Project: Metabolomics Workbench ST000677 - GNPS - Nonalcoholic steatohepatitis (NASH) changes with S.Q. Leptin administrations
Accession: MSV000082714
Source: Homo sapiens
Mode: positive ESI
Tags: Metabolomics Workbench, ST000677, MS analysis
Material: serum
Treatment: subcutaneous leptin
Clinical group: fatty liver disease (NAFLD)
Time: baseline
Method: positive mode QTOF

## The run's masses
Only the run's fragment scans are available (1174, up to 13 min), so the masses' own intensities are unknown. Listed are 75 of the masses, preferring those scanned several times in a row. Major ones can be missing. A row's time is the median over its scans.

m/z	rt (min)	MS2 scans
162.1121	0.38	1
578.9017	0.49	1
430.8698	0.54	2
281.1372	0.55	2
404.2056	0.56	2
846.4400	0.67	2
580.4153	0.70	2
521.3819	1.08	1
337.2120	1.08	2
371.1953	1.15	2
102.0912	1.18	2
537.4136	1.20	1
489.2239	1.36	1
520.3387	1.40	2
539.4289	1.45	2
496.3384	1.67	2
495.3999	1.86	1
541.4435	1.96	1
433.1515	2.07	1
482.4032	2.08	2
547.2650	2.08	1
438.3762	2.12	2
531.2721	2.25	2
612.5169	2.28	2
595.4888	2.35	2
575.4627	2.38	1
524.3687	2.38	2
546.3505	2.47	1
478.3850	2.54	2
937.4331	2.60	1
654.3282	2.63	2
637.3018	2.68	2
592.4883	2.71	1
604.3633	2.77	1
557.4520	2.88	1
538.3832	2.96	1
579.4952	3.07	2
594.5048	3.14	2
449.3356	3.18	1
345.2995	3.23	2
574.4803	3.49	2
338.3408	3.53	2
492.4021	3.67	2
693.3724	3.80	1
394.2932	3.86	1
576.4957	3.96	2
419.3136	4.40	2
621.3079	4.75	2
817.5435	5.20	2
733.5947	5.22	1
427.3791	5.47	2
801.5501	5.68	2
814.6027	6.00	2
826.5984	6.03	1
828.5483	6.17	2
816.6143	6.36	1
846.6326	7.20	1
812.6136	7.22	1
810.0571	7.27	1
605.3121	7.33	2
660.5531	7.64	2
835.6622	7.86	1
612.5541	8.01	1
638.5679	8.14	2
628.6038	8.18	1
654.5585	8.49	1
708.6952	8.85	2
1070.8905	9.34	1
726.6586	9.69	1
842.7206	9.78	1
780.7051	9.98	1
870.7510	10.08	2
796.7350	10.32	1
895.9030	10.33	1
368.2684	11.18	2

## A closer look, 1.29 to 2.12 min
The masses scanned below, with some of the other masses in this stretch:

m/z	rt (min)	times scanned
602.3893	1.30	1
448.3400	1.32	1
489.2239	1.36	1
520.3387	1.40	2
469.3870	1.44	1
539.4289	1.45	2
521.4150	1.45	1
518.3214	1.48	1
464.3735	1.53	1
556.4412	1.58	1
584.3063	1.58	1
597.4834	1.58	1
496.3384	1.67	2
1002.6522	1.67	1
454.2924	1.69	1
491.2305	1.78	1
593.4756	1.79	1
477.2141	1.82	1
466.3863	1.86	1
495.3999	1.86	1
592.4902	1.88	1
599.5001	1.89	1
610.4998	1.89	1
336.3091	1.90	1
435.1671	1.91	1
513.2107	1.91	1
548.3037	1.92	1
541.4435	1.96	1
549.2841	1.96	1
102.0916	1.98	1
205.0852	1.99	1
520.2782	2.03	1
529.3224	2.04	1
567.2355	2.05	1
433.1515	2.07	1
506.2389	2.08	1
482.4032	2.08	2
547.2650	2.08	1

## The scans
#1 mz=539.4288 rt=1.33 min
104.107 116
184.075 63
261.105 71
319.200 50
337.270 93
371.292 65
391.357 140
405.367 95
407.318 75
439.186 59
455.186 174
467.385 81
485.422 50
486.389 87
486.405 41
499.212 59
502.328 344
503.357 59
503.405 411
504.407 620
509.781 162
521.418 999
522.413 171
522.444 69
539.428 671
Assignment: Ion formula probably C32H59O6+. A better scan would help confirm this.

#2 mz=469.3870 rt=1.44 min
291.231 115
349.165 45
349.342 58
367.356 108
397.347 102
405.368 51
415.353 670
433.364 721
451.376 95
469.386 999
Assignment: Ion formula probably C28H53O5+. A better scan would help confirm this.

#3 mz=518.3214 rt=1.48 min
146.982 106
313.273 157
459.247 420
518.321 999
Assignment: A weak lead: LPC 16:0, C24H50NO7P, [M+Na]+. Confidence 0.64.
Fragment ions:
- 146.982 C2H5NaO4P+
- 313.273 C19H37O3+
- 459.247 C21H41NaO7P+ loss of C3H9N
- 518.321 C24H50NNaO7P+ (precursor)

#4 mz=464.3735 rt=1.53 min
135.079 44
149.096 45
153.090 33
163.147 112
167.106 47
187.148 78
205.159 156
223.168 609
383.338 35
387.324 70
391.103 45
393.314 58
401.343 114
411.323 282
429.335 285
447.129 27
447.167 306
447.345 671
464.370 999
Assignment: Low-mass fragments fit 163.147 C12H19+, 149.096 C10H13O+.

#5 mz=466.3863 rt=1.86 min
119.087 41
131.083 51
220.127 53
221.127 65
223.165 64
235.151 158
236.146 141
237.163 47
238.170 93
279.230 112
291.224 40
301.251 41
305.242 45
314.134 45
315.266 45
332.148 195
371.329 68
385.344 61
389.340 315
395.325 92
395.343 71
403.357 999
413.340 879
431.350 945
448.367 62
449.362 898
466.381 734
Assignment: Formula candidates: C28H52NO4+, score 0.95. Under C28H52NO4+: assigned product ions: 449.362 C28H49O4+, 431.350 C28H47O3+, 413.340 C28H45O2+, 403.357 C27H47O2+, 389.340 C26H45O2+, 371.329 C26H43O+, 237.163 C18H21+. Precursor loses NH3 to 449.362, H2O + NH3 to 431.350.

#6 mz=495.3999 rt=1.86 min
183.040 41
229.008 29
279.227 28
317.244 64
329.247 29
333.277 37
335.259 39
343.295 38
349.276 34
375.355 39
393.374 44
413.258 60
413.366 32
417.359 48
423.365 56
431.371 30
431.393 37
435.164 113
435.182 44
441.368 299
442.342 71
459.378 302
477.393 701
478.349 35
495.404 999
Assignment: Ion formula probably C30H55O5+. A better scan would help confirm this.

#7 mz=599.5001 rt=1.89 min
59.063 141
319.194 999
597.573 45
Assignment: Ion formula probably C34H67N2O6+. This ion alone may not settle the call.

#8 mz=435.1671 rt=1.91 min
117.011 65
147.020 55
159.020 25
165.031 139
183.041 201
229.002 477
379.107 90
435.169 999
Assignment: C19H33O7P2+; most likely C19H32O7P2 as [M+H]+. No structure assigned. Confidence 0.81.
Fragment ions:
- 147.020 C5H8O3P+
- 159.020 C6H8O3P+
- 165.031 C5H10O4P+
- 229.002 C5H11O6P2+
- 379.107 C15H25O7P2+ loss of C4H8
- 435.169 C19H33O7P2+ (precursor)
Candidates for C19H32O7P2 [M+H]+, with the chance of each:
- CC(C)(C)c1ccc(OP2OCC(CO)(COP(O)O)CO2)c(C(C)(C)C)c1 (in silico) 0.18
- other 0.82

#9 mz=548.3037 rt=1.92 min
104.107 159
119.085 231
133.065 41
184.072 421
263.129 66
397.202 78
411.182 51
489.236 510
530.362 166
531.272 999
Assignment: Low-mass fragments fit 119.085 C9H11+, 104.107 C5H14NO+. Often a marker: 104.107 (choline); isomers are possible.

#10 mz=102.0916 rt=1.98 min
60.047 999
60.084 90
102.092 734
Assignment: Ion formula probably C5H12NO+.

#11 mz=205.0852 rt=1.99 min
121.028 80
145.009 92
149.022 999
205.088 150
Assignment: Ion formula probably C12H13O3+. This spectrum alone may not be enough to confirm it.

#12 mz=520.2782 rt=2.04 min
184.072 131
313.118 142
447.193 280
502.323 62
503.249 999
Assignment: Formula candidates: C28H37F3N3O3+, score 0.14; C23H43N3O8P+, score 0.13.

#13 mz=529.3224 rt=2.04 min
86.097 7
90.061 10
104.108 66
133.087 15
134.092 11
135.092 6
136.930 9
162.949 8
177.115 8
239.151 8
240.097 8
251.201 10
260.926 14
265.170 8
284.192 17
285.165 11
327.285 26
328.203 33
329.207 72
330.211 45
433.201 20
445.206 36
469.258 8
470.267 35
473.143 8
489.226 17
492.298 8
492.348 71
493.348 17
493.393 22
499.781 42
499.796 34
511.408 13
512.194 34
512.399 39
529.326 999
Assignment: Precursor loses HCl to 493.348. Low-mass fragments fit 104.108 C5H14NO+, 86.097 C5H12N+. Often a marker: 104.108 (choline); isomers are possible.

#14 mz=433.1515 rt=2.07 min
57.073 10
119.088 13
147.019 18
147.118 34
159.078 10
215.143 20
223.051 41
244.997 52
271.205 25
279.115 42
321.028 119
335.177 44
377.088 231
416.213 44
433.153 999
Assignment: Precursor loses H3PO4 to 335.177. Low-mass fragments fit 147.118 C11H15+.

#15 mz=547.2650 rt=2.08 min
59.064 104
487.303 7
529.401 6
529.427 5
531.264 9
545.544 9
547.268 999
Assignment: Ion formula probably C25H45N2O7P2+. This ion alone may not settle the call.

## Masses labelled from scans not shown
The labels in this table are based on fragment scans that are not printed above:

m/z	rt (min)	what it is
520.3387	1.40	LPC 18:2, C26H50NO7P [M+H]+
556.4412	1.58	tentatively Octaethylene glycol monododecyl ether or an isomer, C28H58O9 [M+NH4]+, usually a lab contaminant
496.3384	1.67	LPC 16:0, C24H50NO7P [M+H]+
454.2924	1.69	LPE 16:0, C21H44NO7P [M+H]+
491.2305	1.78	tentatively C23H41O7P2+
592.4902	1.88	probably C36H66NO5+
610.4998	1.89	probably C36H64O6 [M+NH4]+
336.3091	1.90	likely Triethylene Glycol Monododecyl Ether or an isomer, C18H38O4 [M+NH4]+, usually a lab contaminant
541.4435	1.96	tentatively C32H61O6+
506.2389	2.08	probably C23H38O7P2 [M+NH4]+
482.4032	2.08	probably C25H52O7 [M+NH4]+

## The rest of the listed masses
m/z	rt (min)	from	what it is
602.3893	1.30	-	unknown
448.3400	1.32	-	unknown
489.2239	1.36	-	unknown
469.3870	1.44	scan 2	tentatively C28H53O5+
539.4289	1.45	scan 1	tentatively C32H59O6+
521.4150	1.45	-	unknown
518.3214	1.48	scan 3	tentatively LPC 16:0, C24H50NO7P [M+Na]+
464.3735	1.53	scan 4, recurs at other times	unknown (perhaps background, or a peak's tail)
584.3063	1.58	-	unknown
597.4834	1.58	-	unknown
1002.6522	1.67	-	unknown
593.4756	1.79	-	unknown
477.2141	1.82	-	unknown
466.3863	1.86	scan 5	unknown
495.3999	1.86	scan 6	tentatively C30H55O5+
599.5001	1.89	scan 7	tentatively C34H67N2O6+
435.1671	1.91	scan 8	probably C19H32O7P2 [M+H]+
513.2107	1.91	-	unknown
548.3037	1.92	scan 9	unknown
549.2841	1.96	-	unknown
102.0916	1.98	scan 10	tentatively C5H12NO+
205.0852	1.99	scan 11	tentatively C12H13O3+
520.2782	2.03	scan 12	unknown
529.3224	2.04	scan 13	unknown
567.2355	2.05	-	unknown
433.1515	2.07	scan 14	unknown
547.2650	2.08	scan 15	tentatively C25H45N2O7P2+